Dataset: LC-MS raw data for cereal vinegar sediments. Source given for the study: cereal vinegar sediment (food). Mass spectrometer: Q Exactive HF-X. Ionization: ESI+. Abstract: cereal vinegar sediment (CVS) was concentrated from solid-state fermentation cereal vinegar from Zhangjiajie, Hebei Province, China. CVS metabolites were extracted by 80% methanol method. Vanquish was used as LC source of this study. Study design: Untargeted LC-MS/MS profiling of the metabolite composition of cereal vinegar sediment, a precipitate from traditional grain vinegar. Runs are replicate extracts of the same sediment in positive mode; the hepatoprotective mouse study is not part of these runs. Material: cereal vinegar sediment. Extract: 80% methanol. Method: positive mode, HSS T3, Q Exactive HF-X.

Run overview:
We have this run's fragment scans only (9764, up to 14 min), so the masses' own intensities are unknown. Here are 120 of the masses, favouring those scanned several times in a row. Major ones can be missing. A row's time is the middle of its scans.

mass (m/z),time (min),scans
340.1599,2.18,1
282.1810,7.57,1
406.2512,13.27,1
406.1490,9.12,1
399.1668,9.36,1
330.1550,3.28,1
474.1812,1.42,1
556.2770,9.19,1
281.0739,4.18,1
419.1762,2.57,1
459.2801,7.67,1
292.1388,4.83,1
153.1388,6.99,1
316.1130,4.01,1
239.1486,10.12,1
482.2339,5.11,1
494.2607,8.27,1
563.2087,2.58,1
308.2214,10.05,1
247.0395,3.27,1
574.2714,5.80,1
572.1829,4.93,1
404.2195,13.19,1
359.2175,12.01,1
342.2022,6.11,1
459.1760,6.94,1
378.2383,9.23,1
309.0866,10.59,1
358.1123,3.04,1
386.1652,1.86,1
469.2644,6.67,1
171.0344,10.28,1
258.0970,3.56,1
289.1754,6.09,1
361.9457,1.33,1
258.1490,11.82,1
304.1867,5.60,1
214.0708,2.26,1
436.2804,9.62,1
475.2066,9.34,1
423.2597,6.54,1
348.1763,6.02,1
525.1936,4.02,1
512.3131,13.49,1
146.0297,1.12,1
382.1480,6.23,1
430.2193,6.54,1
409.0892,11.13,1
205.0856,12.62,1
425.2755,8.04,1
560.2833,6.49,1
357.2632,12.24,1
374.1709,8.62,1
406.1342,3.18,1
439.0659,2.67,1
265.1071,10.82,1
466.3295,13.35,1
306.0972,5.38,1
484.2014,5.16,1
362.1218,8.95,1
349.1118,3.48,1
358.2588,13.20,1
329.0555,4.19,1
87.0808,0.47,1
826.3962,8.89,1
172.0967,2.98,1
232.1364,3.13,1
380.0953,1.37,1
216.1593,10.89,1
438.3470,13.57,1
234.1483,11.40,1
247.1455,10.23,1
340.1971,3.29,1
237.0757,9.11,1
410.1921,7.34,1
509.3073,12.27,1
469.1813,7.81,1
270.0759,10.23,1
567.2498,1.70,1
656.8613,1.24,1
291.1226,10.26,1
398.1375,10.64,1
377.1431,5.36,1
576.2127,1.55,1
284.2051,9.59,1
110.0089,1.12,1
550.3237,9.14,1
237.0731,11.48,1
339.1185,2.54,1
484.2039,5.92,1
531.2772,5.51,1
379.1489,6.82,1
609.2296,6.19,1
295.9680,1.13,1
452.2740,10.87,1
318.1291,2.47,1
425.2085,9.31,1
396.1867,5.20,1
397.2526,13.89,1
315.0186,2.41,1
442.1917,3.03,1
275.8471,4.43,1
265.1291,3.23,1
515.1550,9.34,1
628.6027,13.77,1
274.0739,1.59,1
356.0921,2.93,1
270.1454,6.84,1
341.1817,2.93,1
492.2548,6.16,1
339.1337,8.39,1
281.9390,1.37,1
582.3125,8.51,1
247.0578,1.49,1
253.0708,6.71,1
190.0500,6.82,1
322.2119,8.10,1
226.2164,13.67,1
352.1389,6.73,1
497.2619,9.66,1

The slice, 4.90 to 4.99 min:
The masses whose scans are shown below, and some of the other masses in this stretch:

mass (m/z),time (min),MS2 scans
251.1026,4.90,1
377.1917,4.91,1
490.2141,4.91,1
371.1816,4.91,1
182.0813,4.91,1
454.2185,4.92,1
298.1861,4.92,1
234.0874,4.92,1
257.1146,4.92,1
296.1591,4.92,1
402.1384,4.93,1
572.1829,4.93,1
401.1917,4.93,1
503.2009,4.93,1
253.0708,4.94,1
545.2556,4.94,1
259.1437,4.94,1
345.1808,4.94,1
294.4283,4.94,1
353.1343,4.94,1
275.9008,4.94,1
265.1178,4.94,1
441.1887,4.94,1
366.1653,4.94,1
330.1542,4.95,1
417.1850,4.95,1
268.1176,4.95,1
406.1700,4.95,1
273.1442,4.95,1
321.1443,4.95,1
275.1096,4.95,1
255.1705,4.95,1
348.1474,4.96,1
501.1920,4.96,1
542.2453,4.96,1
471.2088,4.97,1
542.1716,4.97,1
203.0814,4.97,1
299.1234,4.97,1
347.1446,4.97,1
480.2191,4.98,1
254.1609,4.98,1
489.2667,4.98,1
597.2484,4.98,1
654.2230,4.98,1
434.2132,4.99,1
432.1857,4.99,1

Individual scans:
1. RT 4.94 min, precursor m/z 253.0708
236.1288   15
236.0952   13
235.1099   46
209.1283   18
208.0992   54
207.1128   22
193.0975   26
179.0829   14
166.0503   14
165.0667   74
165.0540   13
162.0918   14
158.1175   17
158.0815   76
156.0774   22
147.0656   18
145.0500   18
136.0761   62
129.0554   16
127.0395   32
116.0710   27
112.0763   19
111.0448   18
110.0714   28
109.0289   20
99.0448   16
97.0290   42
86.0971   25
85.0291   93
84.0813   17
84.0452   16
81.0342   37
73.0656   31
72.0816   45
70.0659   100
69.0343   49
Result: Small ions: 156.0774 C6H10N3O2+, 145.0500 C6H9O4+, 129.0554 C6H9O3+, 127.0395 C6H7O3+, 116.0710 C5H10NO2+, 111.0448 C6H7O2+, 110.0714 C5H8N3+, 109.0289 C6H5O2+, 99.0448 C5H7O2+, 97.0290 C5H5O2+, 85.0291 C4H5O2+, 84.0452 C4H6NO+, 81.0342 C5H5O+, 73.0656 C4H9O+, 72.0816 C4H10N+, 70.0659 C4H8N+, 69.0343 C4H5O+. No confident formula. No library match.

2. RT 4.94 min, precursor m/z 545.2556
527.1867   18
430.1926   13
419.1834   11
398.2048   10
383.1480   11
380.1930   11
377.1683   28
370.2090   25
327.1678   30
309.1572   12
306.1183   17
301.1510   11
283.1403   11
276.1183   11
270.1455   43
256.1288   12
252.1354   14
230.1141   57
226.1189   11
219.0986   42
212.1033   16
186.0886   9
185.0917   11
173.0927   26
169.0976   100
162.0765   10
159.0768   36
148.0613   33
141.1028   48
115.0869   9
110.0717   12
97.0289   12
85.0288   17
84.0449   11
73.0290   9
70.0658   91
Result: Small ions: 173.0927 C7H13N2O3+, 169.0976 C8H13N2O2+, 159.0768 C6H11N2O3+, 148.0613 C5H10NO4+, 141.1028 C7H13N2O+, 115.0869 C5H11N2O+, 110.0717 C5H8N3+, 97.0289 C5H5O2+, 85.0288 C4H5O2+, 84.0449 C4H6NO+, 73.0290 C3H5O2+, 70.0658 C4H8N+. No confident formula. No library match.

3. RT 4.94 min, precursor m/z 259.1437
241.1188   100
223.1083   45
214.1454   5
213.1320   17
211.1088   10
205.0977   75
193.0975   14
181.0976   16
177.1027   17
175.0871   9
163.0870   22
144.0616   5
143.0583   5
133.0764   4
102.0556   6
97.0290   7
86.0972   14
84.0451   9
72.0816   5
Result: Neutral losses: C6H6 to 181.0976. Small ions: 102.0556 C4H8NO2+, 97.0290 C5H5O2+, 86.0972 C5H12N+, 84.0451 C4H6NO+, 72.0816 C4H10N+. No confident formula. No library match.

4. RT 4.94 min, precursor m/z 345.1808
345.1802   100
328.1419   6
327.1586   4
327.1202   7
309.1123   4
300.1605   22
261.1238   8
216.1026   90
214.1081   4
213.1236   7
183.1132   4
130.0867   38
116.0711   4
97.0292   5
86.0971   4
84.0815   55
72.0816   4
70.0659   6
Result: Neutral losses: CH3NO to 300.1605. Formula candidates: C19H25N2O4+ 0.68. Top candidate: [M+H]+ of C19H24N2O4. Under C19H25N2O4+: peaks explained: 300.1605 C18H22NO3+, 261.1238 C14H17N2O3+, 216.1026 C13H14NO2+, 214.1081 C10H16NO4+, 213.1236 C10H17N2O3+, 183.1132 C9H15N2O2+, 130.0867 C6H12NO2+, 116.0711 C5H10NO2+, 97.0292 C5H5O2+, 86.0971 C5H12N+, 84.0815 C5H10N+, 72.0816 C4H10N+, 70.0659 C4H8N+. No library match.

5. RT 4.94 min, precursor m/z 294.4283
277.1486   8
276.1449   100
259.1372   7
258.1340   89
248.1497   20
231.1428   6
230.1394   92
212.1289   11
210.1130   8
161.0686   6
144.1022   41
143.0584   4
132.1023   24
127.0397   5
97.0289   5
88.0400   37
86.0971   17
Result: Small ions: 88.0400 C3H6NO2+, 86.0971 C5H12N+. No confident formula. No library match.

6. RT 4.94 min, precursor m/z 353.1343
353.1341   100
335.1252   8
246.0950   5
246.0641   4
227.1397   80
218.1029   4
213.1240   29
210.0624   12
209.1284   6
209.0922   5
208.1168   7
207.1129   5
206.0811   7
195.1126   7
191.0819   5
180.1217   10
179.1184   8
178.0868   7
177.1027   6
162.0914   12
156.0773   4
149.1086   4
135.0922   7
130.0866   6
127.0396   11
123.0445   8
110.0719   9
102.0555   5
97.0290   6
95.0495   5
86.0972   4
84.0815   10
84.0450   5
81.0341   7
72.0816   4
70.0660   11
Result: Neutral losses: H2O to 335.1252. Small ions: 156.0773 C6H10N3O2+, 149.1086 C9H13N2+, 135.0922 C8H11N2+, 130.0866 C6H12NO2+, 127.0396 C6H7O3+, 123.0445 C7H7O2+, 110.0719 C5H8N3+, 102.0555 C4H8NO2+, 97.0290 C5H5O2+, 95.0495 C6H7O+, 86.0972 C5H12N+, 84.0815 C5H10N+, 84.0450 C4H6NO+, 81.0341 C5H5O+, 72.0816 C4H10N+, 70.0660 C4H8N+. No confident formula. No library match.

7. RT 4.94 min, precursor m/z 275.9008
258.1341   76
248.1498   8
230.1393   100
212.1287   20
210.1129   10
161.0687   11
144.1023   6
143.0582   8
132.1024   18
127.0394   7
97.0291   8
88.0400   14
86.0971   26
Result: No confident formula. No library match.

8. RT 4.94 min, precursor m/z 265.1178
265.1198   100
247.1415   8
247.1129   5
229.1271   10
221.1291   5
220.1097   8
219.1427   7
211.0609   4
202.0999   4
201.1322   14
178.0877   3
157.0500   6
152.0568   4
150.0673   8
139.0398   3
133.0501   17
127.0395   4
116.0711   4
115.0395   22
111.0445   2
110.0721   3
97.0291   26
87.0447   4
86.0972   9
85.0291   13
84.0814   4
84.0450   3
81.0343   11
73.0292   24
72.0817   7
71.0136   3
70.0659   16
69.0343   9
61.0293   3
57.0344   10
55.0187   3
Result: Composition C13H17N2O4+; not identified further.
Peak formulas, by exact mass: 55.0187: C3H3O+ | 57.0344: C3H5O+ | 61.0293: C2H5O2+ | 69.0343: C4H5O+ | 70.0659: C4H8N+ | 71.0136: C3H3O2+ | 72.0817: C4H10N+ | 73.0292: C3H5O2+ | 81.0343: C5H5O+ | 84.0450: C4H6NO+ | 84.0814: C5H10N+ | 85.0291: C4H5O2+ | 86.0972: C5H12N+ | 87.0447: C4H7O2+ | 97.0291: C5H5O2+ | 111.0445: C6H7O2+ | 115.0395: C5H7O3+ | 116.0711: C5H10NO2+ | 127.0395: C6H7O3+ | 133.0501: C5H9O4+ | 139.0398: C7H7O3+ | 150.0673: C9H10O2+• | 157.0500: C7H9O4+ | 178.0877: C10H12NO2+ (loss of C3H5NO2) | 221.1291: C12H17N2O2+ (loss of CO2) | 265.1198: C13H17N2O4+ precursor

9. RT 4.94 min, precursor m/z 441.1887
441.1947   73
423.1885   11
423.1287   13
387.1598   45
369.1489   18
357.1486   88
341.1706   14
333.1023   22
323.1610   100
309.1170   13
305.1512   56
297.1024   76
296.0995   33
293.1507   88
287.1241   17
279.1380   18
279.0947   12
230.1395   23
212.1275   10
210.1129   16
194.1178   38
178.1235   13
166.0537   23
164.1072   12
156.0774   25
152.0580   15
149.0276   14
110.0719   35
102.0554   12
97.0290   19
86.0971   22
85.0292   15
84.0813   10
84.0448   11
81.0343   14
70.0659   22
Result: Neutral losses: 3 H2O to 387.1598, C6H10O5 to 279.1380. Small ions: 156.0774 C6H10N3O2+, 110.0719 C5H8N3+, 102.0554 C4H8NO2+, 97.0290 C5H5O2+, 86.0971 C5H12N+, 85.0292 C4H5O2+, 84.0813 C5H10N+, 84.0448 C4H6NO+, 81.0343 C5H5O+, 70.0659 C4H8N+. No confident formula. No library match.

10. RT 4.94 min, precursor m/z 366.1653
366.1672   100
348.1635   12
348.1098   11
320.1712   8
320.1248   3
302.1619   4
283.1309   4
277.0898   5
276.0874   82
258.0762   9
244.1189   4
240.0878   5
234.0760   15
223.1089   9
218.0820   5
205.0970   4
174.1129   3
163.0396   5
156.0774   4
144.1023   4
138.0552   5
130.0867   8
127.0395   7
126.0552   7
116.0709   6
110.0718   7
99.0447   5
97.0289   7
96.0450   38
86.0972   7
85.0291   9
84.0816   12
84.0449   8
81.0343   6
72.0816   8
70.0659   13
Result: Reads as metal adduct ion.

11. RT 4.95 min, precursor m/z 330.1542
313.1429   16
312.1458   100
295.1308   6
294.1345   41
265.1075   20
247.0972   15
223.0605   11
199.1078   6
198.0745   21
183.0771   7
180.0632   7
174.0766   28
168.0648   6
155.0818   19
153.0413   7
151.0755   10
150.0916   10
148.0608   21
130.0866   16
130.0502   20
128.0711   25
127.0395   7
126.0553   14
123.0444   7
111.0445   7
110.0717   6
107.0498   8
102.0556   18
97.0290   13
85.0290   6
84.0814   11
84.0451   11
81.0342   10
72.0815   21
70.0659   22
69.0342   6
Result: Composition C15H24NO7+; not identified further.
Peak formulas, by exact mass: 69.0342: C4H5O+ | 70.0659: C4H8N+ | 72.0815: C4H10N+ | 81.0342: C5H5O+ | 84.0451: C4H6NO+ | 84.0814: C5H10N+ | 85.0290: C4H5O2+ | 97.0290: C5H5O2+ | 102.0556: C4H8NO2+ | 107.0498: C7H7O+ | 111.0445: C6H7O2+ | 123.0444: C7H7O2+ | 126.0553: C6H8NO2+ | 127.0395: C6H7O3+ | 128.0711: C6H10NO2+ | 130.0502: C5H8NO3+ | 130.0866: C6H12NO2+ | 148.0608: C5H10NO4+ | 150.0916: C9H12NO+ | 151.0755: C9H11O2+ | 174.0766: C7H12NO4+ | 247.0972: C14H15O4+ | 265.1075: C14H17O5+ | 294.1345: C15H20NO5+ (loss of 2 H2O) | 312.1458: C15H22NO6+ (loss of H2O)

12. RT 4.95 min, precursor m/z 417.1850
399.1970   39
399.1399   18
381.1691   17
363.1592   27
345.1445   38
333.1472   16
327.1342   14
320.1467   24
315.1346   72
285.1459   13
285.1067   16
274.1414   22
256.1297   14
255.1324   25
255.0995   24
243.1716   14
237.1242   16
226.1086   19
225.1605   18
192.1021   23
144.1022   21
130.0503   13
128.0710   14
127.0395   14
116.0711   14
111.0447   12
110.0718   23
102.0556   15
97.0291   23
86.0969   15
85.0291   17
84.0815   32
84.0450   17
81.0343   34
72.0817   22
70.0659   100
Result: Neutral losses: C6H12O6 to 237.1242. Small ions: 144.1022 C7H14NO2+, 130.0503 C5H8NO3+, 128.0710 C6H10NO2+, 127.0395 C6H7O3+, 116.0711 C5H10NO2+, 111.0447 C6H7O2+, 110.0718 C5H8N3+, 102.0556 C4H8NO2+, 97.0291 C5H5O2+, 86.0969 C5H12N+, 85.0291 C4H5O2+, 84.0815 C5H10N+, 84.0450 C4H6NO+, 81.0343 C5H5O+, 72.0817 C4H10N+, 70.0659 C4H8N+. No confident formula. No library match.

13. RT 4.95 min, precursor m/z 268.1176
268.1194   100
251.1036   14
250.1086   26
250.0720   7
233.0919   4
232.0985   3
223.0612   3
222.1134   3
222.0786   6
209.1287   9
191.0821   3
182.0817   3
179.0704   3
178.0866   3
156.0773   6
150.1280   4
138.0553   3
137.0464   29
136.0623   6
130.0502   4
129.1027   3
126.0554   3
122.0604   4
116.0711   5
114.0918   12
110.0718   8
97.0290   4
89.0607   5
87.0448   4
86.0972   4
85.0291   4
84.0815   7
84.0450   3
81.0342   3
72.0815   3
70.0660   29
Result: Ion formula probably C13H18NO5+.
Peak formulas, by exact mass: 70.0660: C4H8N+ | 72.0815: C4H10N+ | 81.0342: C5H5O+ | 84.0450: C4H6NO+ | 84.0815: C5H10N+ | 85.0291: C4H5O2+ | 86.0972: C5H12N+ | 87.0448: C4H7O2+ | 89.0607: C4H9O2+ | 97.0290: C5H5O2+ | 114.0918: C6H12NO+ | 116.0711: C5H10NO2+ | 122.0604: C7H8NO+ | 126.0554: C6H8NO2+ | 130.0502: C5H8NO3+ | 138.0553: C7H8NO2+ | 150.1280: C10H16N+ | 178.0866: C10H12NO2+ (loss of C3H6O3) | 179.0704: C10H11O3+ (loss of C3H7NO2) | 182.0817: C9H12NO3+ (loss of C4H6O2) | 222.1134: C12H16NO3+ (loss of CH2O2) | 223.0612: C11H11O5+ (loss of C2H7N) | 232.0985: C13H14NO3+ (loss of 2 H2O) | 250.1086: C13H16NO4+ (loss of H2O) | 268.1194: C13H18NO5+ precursor

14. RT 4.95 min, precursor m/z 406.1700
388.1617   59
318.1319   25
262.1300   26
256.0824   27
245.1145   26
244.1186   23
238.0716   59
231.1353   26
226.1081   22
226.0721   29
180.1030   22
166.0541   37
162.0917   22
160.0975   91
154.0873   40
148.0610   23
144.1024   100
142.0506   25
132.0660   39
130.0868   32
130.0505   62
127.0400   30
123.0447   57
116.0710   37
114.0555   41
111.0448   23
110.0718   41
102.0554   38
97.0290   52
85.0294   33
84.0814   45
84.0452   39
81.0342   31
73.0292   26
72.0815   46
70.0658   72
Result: Ion formula probably C17H28NO10+.
Peak formulas, by exact mass: 73.0292: C3H5O2+ | 81.0342: C5H5O+ | 85.0294: C4H5O2+ | 97.0290: C5H5O2+ | 111.0448: C6H7O2+ | 123.0447: C7H7O2+ | 127.0400: C6H7O3+ | 154.0873: C8H12NO2+ | 160.0975: C7H14NO3+ | 162.0917: C10H12NO+ | 180.1030: C10H14NO2+ | 226.0721: C10H12NO5+ | 226.1081: C11H16NO4+ | 244.1186: C11H18NO5+ | 256.0824: C11H14NO6+ | 262.1300: C11H20NO6+ | 318.1319: C14H22O8+• | 388.1617: C17H26NO9+ (loss of H2O)

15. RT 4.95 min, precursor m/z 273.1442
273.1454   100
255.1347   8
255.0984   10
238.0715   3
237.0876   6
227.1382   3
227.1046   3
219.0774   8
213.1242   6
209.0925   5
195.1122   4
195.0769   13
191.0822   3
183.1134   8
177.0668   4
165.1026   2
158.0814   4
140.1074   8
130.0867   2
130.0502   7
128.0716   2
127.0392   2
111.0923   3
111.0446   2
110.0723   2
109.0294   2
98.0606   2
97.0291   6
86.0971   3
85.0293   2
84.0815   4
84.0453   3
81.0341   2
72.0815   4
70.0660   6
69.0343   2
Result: Ion formula probably C12H21N2O5+.
Peak formulas, by exact mass: 69.0343: C4H5O+ | 70.0660: C4H8N+ | 72.0815: C4H10N+ | 81.0341: C5H5O+ | 84.0453: C4H6NO+ | 84.0815: C5H10N+ | 85.0293: C4H5O2+ | 86.0971: C5H12N+ | 97.0291: C5H5O2+ | 98.0606: C5H8NO+ | 109.0294: C6H5O2+ | 111.0446: C6H7O2+ | 111.0923: C6H11N2+ | 127.0392: C6H7O3+ | 128.0716: C6H10NO2+ | 130.0502: C5H8NO3+ | 130.0867: C6H12NO2+ | 140.1074: C8H14NO+ | 158.0814: C7H12NO3+ | 165.1026: C9H13N2O+ | 177.0668: C9H9N2O2+ | 183.1134: C9H15N2O2+ (loss of C3H6O3) | 191.0822: C10H11N2O2+ | 195.0769: C9H11N2O3+ | 209.0925: C10H13N2O3+ | 213.1242: C10H17N2O3+ (loss of C2H4O2) | 227.1046: C10H15N2O4+ (loss of C2H6O) | 255.1347: C12H19N2O4+ (loss of H2O) | 273.1454: C12H21N2O5+ precursor

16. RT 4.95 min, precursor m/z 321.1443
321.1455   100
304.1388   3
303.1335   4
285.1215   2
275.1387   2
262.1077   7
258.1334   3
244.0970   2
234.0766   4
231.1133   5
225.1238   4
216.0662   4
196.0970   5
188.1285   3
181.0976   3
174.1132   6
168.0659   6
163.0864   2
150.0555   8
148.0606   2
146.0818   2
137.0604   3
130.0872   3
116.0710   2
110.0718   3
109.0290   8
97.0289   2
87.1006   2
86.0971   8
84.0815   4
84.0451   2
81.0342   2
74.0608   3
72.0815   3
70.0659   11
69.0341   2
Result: Ion formula probably C16H21N2O5+.
Peak formulas, by exact mass: 69.0341: C4H5O+ | 70.0659: C4H8N+ | 72.0815: C4H10N+ | 74.0608: C3H8NO+ | 81.0342: C5H5O+ | 84.0451: C4H6NO+ | 84.0815: C5H10N+ | 86.0971: C5H12N+ | 97.0289: C5H5O2+ | 109.0290: C6H5O2+ | 116.0710: C5H10NO2+ | 130.0872: C6H12NO2+ | 137.0604: C8H9O2+ | 146.0818: C6H12NO3+ | 148.0606: C5H10NO4+ | 150.0555: C8H8NO2+ | 163.0864: C9H11N2O+ | 168.0659: C8H10NO3+ | 174.1132: C8H16NO3+ | 181.0976: C9H13N2O2+ | 196.0970: C10H14NO3+ | 216.0662: C12H10NO3+ | 225.1238: C11H17N2O3+ (loss of C5H4O2) | 231.1133: C13H15N2O2+ (loss of C3H6O3) | 234.0766: C12H12NO4+ (loss of C4H9NO) | 244.0970: C14H14NO3+ (loss of C2H7NO2) | 262.1077: C14H16NO4+ (loss of C2H5NO) | 321.1455: C16H21N2O5+ precursor

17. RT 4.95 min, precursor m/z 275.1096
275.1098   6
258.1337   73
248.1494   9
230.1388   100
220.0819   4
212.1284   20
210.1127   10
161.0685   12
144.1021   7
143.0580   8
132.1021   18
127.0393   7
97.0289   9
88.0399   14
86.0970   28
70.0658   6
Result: Small ions: 97.0289 C5H5O2+, 70.0658 C4H8N+. No confident formula. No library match.

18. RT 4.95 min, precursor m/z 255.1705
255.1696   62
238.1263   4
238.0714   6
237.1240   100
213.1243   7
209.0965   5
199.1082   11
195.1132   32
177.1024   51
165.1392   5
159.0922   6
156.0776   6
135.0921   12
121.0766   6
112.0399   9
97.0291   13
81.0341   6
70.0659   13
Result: Neutral losses: C4H8 to 199.1082. Small ions: 165.1392 C10H17N2+, 135.0921 C8H11N2+, 121.0766 C7H9N2+, 112.0399 C5H6NO2+, 97.0291 C5H5O2+, 81.0341 C5H5O+, 70.0659 C4H8N+. No confident formula. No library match.

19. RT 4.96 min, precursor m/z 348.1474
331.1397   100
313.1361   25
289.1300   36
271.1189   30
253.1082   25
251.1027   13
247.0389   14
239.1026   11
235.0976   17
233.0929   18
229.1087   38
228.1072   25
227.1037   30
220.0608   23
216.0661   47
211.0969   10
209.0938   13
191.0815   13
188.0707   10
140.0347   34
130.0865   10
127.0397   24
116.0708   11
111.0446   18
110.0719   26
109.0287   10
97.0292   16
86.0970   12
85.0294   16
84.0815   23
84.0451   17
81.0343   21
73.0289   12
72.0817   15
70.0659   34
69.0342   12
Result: C14H23N2O8+; most likely C14H22N2O8 as [M+H]+. No structure assigned. Class: Diazines. What was isolated is the M+1 isotope of that ion.

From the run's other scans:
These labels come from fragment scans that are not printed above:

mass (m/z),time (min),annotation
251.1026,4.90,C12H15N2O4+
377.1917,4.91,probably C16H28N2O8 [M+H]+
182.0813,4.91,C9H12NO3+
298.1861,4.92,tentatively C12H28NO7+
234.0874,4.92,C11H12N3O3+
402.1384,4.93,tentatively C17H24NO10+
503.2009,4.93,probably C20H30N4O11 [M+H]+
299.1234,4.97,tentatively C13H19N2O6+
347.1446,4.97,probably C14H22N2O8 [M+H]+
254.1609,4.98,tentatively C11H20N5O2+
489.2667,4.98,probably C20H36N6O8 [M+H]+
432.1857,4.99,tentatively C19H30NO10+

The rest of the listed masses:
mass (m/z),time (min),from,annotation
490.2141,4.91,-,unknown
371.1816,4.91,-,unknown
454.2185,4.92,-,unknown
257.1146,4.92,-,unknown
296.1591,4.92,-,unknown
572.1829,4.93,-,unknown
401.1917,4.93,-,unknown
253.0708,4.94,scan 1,unknown
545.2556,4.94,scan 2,unknown
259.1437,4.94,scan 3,unknown
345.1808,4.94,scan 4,unknown
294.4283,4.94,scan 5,unknown
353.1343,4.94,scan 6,unknown
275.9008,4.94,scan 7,unknown
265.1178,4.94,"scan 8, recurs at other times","C13H17N2O4+ (perhaps background, or a peak's tail)"
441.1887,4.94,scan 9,unknown
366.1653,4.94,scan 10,probably a metal adduct ion
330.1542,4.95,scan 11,C15H24NO7+
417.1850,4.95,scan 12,unknown
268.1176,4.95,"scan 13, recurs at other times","tentatively C13H18NO5+ (perhaps background, or a peak's tail)"
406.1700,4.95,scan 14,tentatively C17H28NO10+
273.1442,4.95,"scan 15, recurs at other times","tentatively C12H21N2O5+ (perhaps background, or a peak's tail)"
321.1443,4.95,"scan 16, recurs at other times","tentatively C16H21N2O5+ (perhaps background, or a peak's tail)"
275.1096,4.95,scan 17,unknown
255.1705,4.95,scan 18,unknown
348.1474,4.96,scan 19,perhaps an isotope peak of C14H23N2O8+
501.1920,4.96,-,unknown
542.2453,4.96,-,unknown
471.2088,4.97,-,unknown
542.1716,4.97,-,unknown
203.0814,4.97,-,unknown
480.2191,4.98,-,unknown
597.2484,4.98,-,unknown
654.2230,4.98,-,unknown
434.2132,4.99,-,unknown